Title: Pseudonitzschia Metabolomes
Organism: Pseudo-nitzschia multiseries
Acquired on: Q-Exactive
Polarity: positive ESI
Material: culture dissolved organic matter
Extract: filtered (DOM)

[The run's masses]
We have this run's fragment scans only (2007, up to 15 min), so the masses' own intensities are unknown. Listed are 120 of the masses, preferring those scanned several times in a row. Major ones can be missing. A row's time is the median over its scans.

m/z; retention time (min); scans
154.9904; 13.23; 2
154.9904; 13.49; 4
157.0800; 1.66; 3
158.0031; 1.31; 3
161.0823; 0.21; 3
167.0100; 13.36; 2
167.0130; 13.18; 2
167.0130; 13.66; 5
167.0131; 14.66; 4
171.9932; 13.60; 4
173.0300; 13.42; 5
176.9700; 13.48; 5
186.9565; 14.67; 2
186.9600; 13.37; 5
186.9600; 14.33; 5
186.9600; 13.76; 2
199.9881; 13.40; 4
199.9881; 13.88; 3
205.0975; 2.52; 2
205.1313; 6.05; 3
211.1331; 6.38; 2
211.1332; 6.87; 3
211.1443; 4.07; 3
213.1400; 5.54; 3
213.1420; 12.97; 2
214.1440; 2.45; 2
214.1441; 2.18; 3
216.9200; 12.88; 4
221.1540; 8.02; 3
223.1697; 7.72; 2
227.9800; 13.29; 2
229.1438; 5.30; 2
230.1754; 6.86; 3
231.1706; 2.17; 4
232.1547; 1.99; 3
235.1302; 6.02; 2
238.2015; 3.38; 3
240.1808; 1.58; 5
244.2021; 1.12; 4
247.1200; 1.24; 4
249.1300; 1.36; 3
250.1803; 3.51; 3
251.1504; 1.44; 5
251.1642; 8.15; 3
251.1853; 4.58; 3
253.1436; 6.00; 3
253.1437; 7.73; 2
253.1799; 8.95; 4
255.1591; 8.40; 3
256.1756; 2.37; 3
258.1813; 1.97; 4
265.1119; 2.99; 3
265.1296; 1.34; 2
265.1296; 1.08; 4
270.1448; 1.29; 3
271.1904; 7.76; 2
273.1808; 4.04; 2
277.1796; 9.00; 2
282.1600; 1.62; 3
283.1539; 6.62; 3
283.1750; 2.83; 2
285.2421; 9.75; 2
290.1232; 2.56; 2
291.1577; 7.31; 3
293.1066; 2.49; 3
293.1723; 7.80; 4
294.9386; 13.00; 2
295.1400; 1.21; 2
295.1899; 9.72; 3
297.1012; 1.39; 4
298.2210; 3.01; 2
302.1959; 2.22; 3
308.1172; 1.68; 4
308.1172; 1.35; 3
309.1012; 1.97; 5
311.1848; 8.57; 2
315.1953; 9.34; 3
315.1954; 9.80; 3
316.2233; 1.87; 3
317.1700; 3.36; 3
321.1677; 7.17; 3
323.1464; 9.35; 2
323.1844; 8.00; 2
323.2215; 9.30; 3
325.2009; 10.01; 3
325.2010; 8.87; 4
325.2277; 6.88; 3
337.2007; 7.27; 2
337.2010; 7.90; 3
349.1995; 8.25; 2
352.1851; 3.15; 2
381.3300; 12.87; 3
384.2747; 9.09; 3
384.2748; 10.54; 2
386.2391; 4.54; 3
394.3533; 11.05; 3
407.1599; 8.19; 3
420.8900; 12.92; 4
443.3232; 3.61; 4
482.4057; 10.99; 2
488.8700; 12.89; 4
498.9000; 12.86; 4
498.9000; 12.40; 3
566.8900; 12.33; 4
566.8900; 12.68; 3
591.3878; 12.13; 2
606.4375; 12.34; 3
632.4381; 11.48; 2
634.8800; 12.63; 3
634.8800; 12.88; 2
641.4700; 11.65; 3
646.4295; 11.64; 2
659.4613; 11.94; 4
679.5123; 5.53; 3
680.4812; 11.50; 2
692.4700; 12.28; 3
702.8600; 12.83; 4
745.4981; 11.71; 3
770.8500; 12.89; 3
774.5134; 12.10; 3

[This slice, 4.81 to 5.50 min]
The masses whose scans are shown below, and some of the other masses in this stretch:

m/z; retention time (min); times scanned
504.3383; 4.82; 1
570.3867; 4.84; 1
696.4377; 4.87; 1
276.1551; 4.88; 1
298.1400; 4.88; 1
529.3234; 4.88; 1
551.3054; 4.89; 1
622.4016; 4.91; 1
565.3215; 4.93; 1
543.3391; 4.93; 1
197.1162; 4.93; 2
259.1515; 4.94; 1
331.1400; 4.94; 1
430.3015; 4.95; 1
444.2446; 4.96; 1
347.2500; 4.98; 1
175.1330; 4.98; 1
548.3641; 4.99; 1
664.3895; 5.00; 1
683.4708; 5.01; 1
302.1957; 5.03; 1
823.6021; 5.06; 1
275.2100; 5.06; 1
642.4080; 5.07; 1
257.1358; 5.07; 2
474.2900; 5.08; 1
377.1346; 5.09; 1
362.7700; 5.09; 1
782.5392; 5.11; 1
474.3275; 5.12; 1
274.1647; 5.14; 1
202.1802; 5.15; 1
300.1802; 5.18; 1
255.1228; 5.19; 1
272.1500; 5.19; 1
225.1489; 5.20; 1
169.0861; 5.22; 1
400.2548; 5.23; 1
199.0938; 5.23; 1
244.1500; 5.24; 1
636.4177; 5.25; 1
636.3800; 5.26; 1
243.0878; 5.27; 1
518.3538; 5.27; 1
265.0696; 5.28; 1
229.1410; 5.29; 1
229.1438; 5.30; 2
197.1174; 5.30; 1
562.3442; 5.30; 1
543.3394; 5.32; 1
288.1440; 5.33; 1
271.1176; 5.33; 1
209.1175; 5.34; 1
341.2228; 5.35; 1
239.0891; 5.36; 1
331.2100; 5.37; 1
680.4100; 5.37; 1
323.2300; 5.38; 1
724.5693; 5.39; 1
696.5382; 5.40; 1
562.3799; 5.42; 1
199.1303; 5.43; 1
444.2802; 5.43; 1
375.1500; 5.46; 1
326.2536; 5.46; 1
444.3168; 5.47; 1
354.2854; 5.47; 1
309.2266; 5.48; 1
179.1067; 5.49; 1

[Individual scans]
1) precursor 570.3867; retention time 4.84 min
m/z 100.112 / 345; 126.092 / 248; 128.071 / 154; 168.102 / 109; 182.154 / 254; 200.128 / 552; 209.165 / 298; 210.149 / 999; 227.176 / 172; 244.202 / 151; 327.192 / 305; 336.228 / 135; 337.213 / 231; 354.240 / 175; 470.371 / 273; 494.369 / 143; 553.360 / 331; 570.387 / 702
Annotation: Assigned product ions: 210.149 C12H20NO2+, 200.128 C10H18NO3+, 100.112 C6H14N+. Likely formula C28H51N5O7 ([M+H]+, ion C28H52N5O7+).

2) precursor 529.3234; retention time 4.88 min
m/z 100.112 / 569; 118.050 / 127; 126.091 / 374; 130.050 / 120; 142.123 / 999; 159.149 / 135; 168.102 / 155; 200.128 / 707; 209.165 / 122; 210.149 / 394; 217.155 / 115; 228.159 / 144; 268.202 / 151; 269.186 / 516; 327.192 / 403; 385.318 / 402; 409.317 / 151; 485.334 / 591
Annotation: Likely formula C25H44N4O8 ([M+H]+, ion C25H45N4O8+).

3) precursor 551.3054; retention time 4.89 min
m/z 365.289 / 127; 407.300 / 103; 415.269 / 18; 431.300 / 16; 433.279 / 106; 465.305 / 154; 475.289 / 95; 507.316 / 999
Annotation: Comes out with scan 2, and together they fit one molecule, C25H44N4O8, as [M+H]+ there and [M+Na]+ here. So this ion is probably C25H44N4NaO8+.

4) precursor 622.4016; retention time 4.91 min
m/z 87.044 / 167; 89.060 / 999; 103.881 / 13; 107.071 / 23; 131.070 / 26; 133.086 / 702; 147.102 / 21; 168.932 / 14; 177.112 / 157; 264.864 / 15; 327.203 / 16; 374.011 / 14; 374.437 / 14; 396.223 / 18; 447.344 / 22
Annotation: Assigned ions: 133.086 C6H13O3+, 89.060 C4H9O2+, 87.044 C4H7O2+. Likely formula C27H56O14 ([M+NH4]+, ion C27H60NO14+). Likely class: Organooxygen compounds.
Chance of each structure for C27H56O14 [M+NH4]+:
- COCCOCCOCCOCCOCCOCCOCCOCCOCCOCCOCCOCCOCCO 24%
- OCCOCCOCCOCCOCCOCCOCCCOCCOCCOCCOCCOCCOCCO (in silico) 4%
- CC(COCCOCCOCCOCCOCCOCCO)OCCOCCOCCOCCOCCOCCO (in silico) 3%
- CC(O)COCCOCCOCCOCCOCCOCCOCCOCCOCCOCCOCCOCCO (in silico) 3%
- not listed 66%

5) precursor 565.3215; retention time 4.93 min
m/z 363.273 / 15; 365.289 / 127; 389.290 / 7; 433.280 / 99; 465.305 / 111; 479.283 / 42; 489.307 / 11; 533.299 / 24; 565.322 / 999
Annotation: Likely formula C26H46N4O8 ([M+Na]+, ion C26H46N4NaO8+). Another ion of the same compound would help confirm this.

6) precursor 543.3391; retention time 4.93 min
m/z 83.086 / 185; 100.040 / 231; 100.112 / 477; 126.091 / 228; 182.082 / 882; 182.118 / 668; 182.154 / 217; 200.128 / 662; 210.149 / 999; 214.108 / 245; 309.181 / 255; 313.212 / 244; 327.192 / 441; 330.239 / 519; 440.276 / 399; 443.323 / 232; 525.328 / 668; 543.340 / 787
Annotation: Elutes with scan 5, and together they fit one molecule, C26H46N4O8, as [M+Na]+ there and [M+H]+ here. That would make the ion C26H47N4O8+.

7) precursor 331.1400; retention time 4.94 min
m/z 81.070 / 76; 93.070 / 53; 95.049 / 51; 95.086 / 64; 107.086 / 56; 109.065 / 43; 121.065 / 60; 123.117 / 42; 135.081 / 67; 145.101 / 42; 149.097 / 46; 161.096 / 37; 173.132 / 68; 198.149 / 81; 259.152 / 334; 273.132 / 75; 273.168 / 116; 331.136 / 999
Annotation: Small ions: 135.081 C9H11O+, 121.065 C8H9O+, 107.086 C8H11+, 95.086 C7H11+, 81.070 C6H9+.

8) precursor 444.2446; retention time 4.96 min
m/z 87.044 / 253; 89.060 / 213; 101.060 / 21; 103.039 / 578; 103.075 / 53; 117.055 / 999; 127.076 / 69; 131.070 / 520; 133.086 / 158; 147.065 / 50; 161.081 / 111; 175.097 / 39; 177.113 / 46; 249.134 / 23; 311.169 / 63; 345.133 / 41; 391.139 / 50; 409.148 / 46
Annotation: Assigned ions: 117.055 C5H9O3+, 103.039 C4H7O3+. Likely formula C18H34O11 ([M+NH4]+, ion C18H38NO11+). Likely class: Carboxylic acids and derivatives.
Chance of each structure for C18H34O11 [M+NH4]+:
- COC(=O)COCCOCCOCCOCCOCCOCCOCC(=O)OC 49%
- O=C(O)CCOCCOCCOCCOCCOCCOCCOCCC(=O)O 15%
- COC(=O)CCOCCOCCOCCOCCOCCOCCOCC(=O)O 4%
- not listed 32%

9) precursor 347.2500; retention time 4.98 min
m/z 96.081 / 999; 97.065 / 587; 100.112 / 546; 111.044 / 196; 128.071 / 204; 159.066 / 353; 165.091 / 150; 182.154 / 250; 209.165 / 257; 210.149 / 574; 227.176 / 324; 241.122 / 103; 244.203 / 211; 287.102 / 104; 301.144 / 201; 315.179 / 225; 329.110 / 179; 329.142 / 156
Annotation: Small ions: 128.071 C6H10NO2+, 111.044 C6H7O2+, 100.112 C6H14N+, 97.065 C6H9O+, 96.081 C6H10N+.

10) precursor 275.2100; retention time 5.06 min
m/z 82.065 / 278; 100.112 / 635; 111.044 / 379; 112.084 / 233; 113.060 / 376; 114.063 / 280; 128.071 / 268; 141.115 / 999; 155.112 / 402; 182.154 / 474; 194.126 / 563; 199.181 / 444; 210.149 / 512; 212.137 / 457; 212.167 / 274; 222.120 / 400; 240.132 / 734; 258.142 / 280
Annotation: Small ions: 100.112 C6H14N+, 82.065 C5H8N+.

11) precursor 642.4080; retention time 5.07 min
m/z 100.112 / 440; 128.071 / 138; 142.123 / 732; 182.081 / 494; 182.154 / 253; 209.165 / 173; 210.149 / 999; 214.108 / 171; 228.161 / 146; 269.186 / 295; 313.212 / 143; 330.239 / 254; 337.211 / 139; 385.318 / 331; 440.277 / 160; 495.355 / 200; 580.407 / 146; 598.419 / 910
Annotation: Fragments: 598.419 C30H56N5O7+, 385.318 C20H41N4O3+, 210.149 C12H20NO2+, 182.081 C9H12NO3+, 142.123 C8H16NO+, 100.112 C6H14N+. Likely formula C31H55N5O9 ([M+H]+, ion C31H56N5O9+). Likely class: Carboxylic acids and derivatives.

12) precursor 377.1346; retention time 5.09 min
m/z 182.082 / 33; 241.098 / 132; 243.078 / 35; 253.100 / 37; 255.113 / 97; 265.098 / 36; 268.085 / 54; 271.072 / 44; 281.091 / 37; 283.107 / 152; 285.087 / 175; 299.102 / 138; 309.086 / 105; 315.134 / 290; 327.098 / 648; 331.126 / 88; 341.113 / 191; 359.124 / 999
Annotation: Fragment formulas: 359.124 C18H19N2O6+, 341.113 C18H17N2O5+, 327.098 C17H15N2O5+, 315.134 C17H19N2O4+, 285.087 C15H13N2O4+, 283.107 C16H15N2O3+. Likely formula C18H20N2O7 ([M+H]+, ion C18H21N2O7+).

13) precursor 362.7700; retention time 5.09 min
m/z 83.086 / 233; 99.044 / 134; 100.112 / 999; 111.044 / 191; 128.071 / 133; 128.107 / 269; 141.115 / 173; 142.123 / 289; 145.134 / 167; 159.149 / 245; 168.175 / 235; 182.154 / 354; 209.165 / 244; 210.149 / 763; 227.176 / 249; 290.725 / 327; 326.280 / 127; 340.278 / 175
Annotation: Small ions: 159.149 C8H19N2O+, 142.123 C8H16NO+, 128.107 C7H14NO+, 100.112 C6H14N+, 83.086 C6H11+.

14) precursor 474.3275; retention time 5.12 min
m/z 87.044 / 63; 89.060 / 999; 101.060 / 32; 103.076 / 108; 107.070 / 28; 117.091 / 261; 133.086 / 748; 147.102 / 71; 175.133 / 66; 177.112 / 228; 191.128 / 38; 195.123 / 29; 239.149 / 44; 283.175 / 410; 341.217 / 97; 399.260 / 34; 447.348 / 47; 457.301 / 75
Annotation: Fragment formulas: 283.175 C12H27O7+, 177.112 C8H17O4+, 133.086 C6H13O3+, 117.091 C6H13O2+, 103.076 C5H11O2+, 89.060 C4H9O2+. Likely formula C21H44O10 ([M+NH4]+, ion C21H48NO10+). Likely class: Organooxygen compounds.
Chance of each structure for C21H44O10 [M+NH4]+:
- CC(CO)OCC(C)OCC(C)OCCOCCOCCOCCOCCOCCO (in silico) 15%
- CC(O)COC(C)COC(C)COCCOCCOCCOCCOCCOCCO (in silico) 4%
- not listed 81%

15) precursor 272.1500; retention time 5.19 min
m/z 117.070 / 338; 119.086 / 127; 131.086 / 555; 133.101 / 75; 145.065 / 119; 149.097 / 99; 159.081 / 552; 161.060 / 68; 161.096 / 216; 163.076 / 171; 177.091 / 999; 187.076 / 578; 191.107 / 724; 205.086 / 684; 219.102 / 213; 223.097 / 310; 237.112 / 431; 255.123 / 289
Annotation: Assigned product ions: 205.086 C12H13O3+, 191.107 C12H15O2+, 187.076 C12H11O2+, 177.091 C11H13O2+. Likely formula C13H18O5 ([M+NH4]+, ion C13H22NO5+).

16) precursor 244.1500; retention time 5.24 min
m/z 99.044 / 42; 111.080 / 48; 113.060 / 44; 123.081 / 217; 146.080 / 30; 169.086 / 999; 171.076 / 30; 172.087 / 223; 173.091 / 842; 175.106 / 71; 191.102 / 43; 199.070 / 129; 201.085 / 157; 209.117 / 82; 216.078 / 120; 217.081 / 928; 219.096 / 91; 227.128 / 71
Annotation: Unknown.

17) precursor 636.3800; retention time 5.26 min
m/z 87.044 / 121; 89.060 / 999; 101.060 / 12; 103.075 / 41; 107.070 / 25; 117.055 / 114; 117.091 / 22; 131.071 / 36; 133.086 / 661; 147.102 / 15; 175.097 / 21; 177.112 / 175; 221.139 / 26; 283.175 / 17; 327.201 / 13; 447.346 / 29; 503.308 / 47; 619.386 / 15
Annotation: Assigned product ions: 177.112 C8H17O4+, 133.086 C6H13O3+, 89.060 C4H9O2+. Likely formula C27H54O15 ([M+NH4]+, ion C27H58NO15+). Likely class: Carboxylic acids and derivatives.
Chance of each structure for C27H54O15 [M+NH4]+:
- O=C(O)CCOCCOCCOCCOCCOCCOCCOCCOCCOCCOCCOCCOCCO 18%
- COC(=O)COCCOCCOCCOCCOCCOCCOCCOCCOCCOCCOCCOCCO 13%
- O=COCCOCCOCCOCCOCCOCCOCCOCCOCCOCCOCCOCCOCCO (in silico) 5%
- not listed 64%

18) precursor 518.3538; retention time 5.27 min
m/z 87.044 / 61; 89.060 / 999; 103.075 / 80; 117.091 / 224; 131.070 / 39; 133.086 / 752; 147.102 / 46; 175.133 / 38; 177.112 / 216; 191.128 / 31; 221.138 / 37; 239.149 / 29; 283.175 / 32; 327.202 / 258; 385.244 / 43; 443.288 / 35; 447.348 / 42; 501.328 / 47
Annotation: Likely formula C23H48O11 ([M+NH4]+, ion C23H52NO11+). Likely class: Organooxygen compounds.

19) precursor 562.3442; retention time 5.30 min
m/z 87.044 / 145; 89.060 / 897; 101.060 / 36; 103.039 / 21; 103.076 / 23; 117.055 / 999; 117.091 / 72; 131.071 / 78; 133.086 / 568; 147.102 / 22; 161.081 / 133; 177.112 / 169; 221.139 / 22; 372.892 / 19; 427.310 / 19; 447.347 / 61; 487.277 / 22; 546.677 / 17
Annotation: Assigned product ions: 117.055 C5H9O3+, 89.060 C4H9O2+. Likely formula C24H48O13 ([M+NH4]+, ion C24H52NO13+).
Chance of each structure for C24H48O13 [M+NH4]+:
- COCCOCCOCCOCCOCCOCCOCCOCCOCCOCCOCC(=O)OC 31%
- COC(=O)CCOCCOCCOCCOCCOCCOCCOCCOCCOCCOCCO 24%
- COCCOCCOCCOCCOCCOCCOCCOCCOCCOCCOCCC(=O)O 3%
- not listed 42%

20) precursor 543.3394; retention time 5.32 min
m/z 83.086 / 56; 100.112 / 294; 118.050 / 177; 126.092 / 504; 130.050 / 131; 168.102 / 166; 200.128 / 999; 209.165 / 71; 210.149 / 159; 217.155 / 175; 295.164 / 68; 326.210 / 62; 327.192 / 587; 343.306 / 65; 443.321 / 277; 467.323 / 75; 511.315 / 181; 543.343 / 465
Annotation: Likely formula C26H46N4O8 ([M+H]+, ion C26H47N4O8+).
Chance of each structure for C26H46N4O8 [M+H]+:
- COC(=O)CC(=O)NCCCCCCNC(=O)CCCCC(=O)NCCCCCCNC(=O)CC(=O)OC (in silico) 16%
- not listed 84%

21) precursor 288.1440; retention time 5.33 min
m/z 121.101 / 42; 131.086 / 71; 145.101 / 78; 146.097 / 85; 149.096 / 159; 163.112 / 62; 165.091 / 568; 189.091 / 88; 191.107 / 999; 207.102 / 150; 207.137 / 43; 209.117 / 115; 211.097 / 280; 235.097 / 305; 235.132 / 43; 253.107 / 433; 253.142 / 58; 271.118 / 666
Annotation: Fragment formulas: 271.118 C13H19O6+, 253.107 C13H17O5+, 235.097 C13H15O4+, 211.097 C11H15O4+, 191.107 C12H15O2+, 165.091 C10H13O2+. Likely formula C13H18O6 ([M+NH4]+, ion C13H22NO6+).

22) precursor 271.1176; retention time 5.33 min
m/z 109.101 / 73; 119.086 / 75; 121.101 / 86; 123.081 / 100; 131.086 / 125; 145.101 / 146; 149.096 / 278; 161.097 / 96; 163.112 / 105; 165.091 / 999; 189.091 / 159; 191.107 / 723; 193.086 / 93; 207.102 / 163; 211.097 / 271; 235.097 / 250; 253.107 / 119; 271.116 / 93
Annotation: Comes out with scan 21, and together they fit one molecule, C13H18O6, as [M+NH4]+ there and [M+H]+ here. The ion is then C13H19O6+.

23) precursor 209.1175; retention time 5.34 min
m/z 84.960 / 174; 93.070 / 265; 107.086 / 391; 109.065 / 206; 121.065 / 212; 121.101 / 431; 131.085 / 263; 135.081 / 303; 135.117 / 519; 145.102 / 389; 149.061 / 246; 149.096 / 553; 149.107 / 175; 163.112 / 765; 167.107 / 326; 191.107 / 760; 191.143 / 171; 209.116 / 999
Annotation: Assigned ions: 191.107 C12H15O2+, 163.112 C11H15O+, 149.096 C10H13O+, 135.117 C10H15+. Ion formula C12H17O3+; adduct and structure open.

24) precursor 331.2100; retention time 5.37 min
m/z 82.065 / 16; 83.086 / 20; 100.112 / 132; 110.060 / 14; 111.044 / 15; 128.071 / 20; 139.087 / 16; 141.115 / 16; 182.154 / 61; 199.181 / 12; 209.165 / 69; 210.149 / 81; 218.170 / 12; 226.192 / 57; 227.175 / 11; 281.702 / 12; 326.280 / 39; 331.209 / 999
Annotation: Ion formula C15H32NaO6+; adduct and structure open. Another ion of the same compound would help confirm this.

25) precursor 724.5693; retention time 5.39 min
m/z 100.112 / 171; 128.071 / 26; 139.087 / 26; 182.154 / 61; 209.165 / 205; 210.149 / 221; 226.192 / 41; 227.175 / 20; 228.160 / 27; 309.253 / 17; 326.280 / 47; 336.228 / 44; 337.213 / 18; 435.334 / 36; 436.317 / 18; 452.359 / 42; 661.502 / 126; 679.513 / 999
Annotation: Losses from the precursor: C2H7N to 679.513. Small ions: 100.112 C6H14N+.

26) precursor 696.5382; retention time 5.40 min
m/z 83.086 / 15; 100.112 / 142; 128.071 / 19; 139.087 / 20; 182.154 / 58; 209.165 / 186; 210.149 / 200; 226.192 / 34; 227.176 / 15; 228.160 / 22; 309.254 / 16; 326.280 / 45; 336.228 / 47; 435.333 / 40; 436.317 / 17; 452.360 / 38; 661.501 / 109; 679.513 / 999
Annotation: Losses from the precursor: NH3 to 679.513, H2O + NH3 to 661.501. Fragments: 679.513 C36H67N6O6+, 661.501 C36H65N6O5+, 210.149 C12H20NO2+, 209.165 C12H21N2O+, 182.154 C11H20NO+, 100.112 C6H14N+. Tentatively O=C1CCCCC(=O)NCCCCCCNC(=O)CCCCC(=O)NCCCCCCNC(=O)CCCCC(=O)NCCCCCCN1 (C36H66N6O6, [M+NH4]+).
Chance of each structure for C36H66N6O6 [M+NH4]+:
- O=C1CCCCC(=O)NCCCCCCNC(=O)CCCCC(=O)NCCCCCCNC(=O)CCCCC(=O)NCCCCCCN1 57%
- not listed 43%

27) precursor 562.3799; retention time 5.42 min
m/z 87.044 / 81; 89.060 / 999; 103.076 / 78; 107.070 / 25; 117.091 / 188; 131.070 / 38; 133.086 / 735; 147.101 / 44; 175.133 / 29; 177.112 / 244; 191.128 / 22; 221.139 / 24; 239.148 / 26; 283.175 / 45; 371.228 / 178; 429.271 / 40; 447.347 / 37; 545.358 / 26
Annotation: Fragments: 371.228 C16H35O9+, 177.112 C8H17O4+, 133.086 C6H13O3+, 117.091 C6H13O2+, 89.060 C4H9O2+, 87.044 C4H7O2+. Likely formula C25H52O12 ([M+NH4]+, ion C25H56NO12+). Likely class: Organooxygen compounds.
Chance of each structure for C25H52O12 [M+NH4]+:
- CC(C)OCCOCCOCCOCCOCCOCCOCCOCCOCCOCCOCCO 6%
- CCOCCOCCOCCOCCOCCOCCOCCOCCOCCOCCOCCOC 5%
- CC(COCCOCCOCCOCCOCCO)OCC(C)OCC(C)OCCOCCOCCO (in silico) 4%
- not listed 85%

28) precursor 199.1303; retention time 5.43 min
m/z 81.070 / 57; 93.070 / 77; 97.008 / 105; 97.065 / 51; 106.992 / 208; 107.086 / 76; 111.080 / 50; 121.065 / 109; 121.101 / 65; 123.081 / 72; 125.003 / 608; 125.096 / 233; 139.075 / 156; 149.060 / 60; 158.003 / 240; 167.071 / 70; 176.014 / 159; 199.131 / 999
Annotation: Small ions: 125.096 C8H13O+, 123.081 C8H11O+.

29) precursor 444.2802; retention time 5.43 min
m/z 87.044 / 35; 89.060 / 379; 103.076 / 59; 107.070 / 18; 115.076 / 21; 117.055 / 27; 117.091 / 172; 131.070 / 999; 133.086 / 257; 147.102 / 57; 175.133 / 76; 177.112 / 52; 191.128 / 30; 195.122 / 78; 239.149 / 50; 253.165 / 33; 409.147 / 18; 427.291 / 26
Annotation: Likely formula C19H38O10 ([M+NH4]+, ion C19H42NO10+). This scan alone may not settle the call.
Chance of each structure for C19H38O10 [M+NH4]+:
- CCOC(=O)CCOCCOCCOCCOCCOCCOCCOCCO 29%
- CCOCCOCCOCCOCCOCCOCCOCCOCC(=O)OC 18%
- not listed 53%

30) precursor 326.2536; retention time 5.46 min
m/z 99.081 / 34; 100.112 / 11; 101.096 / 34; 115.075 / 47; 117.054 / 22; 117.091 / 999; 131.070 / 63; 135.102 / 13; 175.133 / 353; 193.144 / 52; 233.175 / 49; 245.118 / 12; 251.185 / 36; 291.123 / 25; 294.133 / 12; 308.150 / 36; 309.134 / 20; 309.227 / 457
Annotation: Losses from the precursor: NH3 to 309.227. [M+NH4]+ of C15H32O6; a weak lead is PPG (5), CC(O)COC(C)COC(C)COC(C)COC(C)CO or something close to it. Likely class: Organooxygen compounds.
Chance of each structure for C15H32O6 [M+NH4]+:
- PPG (5), CC(O)COC(C)COC(C)COC(C)COC(C)CO 33%
- OCCCOCCCOCCCOCCCOCCCO 22%
- CC(O)COCC(C)OCC(C)OCC(C)OCC(C)O (in silico) 6%
- CC(O)COC(C)COCC(C)OCC(C)OCC(C)O 4%
- CC(O)COCC(C)OC(C)COCC(C)OC(C)CO 3%
- not listed 32%

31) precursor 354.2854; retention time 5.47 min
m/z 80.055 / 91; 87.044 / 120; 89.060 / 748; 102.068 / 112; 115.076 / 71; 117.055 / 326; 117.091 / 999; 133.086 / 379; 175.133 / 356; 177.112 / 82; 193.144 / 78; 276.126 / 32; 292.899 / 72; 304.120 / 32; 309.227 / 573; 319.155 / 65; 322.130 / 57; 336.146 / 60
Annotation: Losses from the precursor: C2H7N to 309.227. Fragments: 309.227 C15H33O6+, 133.086 C6H13O3+, 117.091 C6H13O2+, 89.060 C4H9O2+. Ion formula probably C17H40NO6+.

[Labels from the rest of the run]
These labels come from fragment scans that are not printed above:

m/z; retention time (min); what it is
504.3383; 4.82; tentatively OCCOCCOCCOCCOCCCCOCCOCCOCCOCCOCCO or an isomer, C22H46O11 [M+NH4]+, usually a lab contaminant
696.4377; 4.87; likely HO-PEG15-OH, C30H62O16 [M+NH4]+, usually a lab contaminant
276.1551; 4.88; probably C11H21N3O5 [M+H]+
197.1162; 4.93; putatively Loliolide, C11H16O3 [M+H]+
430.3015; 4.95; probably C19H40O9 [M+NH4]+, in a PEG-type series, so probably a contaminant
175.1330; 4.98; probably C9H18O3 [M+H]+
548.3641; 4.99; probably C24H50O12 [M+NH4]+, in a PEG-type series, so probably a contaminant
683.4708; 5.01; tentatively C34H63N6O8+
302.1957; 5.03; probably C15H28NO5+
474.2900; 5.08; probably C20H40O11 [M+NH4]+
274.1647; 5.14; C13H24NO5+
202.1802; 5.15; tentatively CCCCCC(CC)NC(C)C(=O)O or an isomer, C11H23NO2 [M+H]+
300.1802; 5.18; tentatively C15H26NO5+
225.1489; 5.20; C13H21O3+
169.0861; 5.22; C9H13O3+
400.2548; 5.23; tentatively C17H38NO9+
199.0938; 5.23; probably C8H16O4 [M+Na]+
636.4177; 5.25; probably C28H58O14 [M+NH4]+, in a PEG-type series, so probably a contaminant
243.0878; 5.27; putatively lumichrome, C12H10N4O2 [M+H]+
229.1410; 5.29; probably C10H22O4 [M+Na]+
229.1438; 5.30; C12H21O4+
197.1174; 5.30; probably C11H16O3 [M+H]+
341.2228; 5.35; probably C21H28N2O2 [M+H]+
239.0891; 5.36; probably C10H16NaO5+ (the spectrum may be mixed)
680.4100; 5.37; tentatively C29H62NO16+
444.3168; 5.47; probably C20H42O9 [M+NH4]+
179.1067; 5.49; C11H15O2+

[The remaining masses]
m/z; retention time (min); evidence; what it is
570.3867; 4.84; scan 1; probably C28H51N5O7 [M+H]+
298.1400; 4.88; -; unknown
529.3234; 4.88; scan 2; probably C25H44N4O8 [M+H]+
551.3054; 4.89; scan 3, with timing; probably [M+Na]+ of the molecule that gives 529.3234 (C25H44N4O8)
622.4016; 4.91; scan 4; probably C27H56O14 [M+NH4]+, in a PEG-type series, so probably a contaminant
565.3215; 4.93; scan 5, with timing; probably [M+Na]+ of the molecule that gives 543.3391 (C26H46N4O8)
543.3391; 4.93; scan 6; probably C26H46N4O8 [M+H]+
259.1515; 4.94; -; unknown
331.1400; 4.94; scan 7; unknown
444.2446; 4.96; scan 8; probably C18H34O11 [M+NH4]+
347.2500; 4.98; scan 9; unknown
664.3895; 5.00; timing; probably [M+Na]+ of the molecule that gives 642.4080 (C31H55N5O9)
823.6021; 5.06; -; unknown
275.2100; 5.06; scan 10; unknown
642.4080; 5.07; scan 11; probably C31H55N5O9 [M+H]+
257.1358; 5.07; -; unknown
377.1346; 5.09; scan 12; probably C18H20N2O7 [M+H]+
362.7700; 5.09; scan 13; unknown
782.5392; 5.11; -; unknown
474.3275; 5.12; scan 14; probably C21H44O10 [M+NH4]+, in a PEG-type series, so probably a contaminant
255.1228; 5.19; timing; probably [M+H]+ of the molecule that gives 272.1500 (C13H18O5)
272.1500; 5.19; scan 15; probably C13H18O5 [M+NH4]+
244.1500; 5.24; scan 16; unknown
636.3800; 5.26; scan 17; probably C27H54O15 [M+NH4]+
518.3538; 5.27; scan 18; probably C23H48O11 [M+NH4]+, in a PEG-type series, so probably a contaminant
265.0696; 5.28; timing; probably [M+Na]+ of the molecule that gives 243.0878 (putatively lumichrome)
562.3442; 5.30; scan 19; probably C24H48O13 [M+NH4]+
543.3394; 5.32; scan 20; probably C26H46N4O8 [M+H]+
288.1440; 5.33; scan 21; probably C13H18O6 [M+NH4]+
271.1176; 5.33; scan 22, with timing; probably [M+H]+ of the molecule that gives 288.1440 (C13H18O6)
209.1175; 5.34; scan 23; C12H17O3+
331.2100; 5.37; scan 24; probably C15H32NaO6+
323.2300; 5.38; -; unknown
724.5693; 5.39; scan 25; unknown
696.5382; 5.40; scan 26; tentatively O=C1CCCCC(=O)NCCCCCCNC(=O)CCCCC(=O)NCCCCCCNC(=O)CCCCC(=O)NCCCCCCN1, C36H66N6O6 [M+NH4]+, usually a lab contaminant
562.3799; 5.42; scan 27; probably C25H52O12 [M+NH4]+, in a PEG-type series, so probably a contaminant
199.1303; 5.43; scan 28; unknown
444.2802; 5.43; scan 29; probably C19H38O10 [M+NH4]+
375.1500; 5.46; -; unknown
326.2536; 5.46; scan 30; tentatively PPG (5) or an isomer, C15H32O6 [M+NH4]+, usually a lab contaminant
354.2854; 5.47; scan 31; tentatively C17H40NO6+
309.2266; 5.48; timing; probably [M+H]+ of the molecule that gives 326.2536 (tentatively PPG (5) or an isomer), usually a lab contaminant

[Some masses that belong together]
- At 4.88 min, 2 masses probably come from one molecule, C25H44N4O8: 529.3234 [M+H]+ and 551.3054 [M+Na]+.
- At 4.93 min, 2 masses probably come from one molecule, C26H46N4O8: 543.3391 [M+H]+ and 565.3215 [M+Na]+.
- At 5.07 min, 2 masses probably come from one molecule, C31H55N5O9: 642.4080 [M+H]+ and 664.3895 [M+Na]+.
- At 5.19 min, 2 masses probably come from one molecule, C13H18O5: 272.1500 [M+NH4]+ and 255.1228 [M+H]+.
- At 5.27 min, 2 masses probably come from one molecule, putatively lumichrome (C12H10N4O2): 243.0878 [M+H]+ and 265.0696 [M+Na]+.
- At 5.33 min, 2 masses probably come from one molecule, C13H18O6: 288.1440 [M+NH4]+ and 271.1176 [M+H]+.
- At 5.46 min, 2 masses probably come from one molecule, tentatively PPG (5) or an isomer (C15H32O6), usually a lab contaminant: 326.2536 [M+NH4]+ and 309.2266 [M+H]+.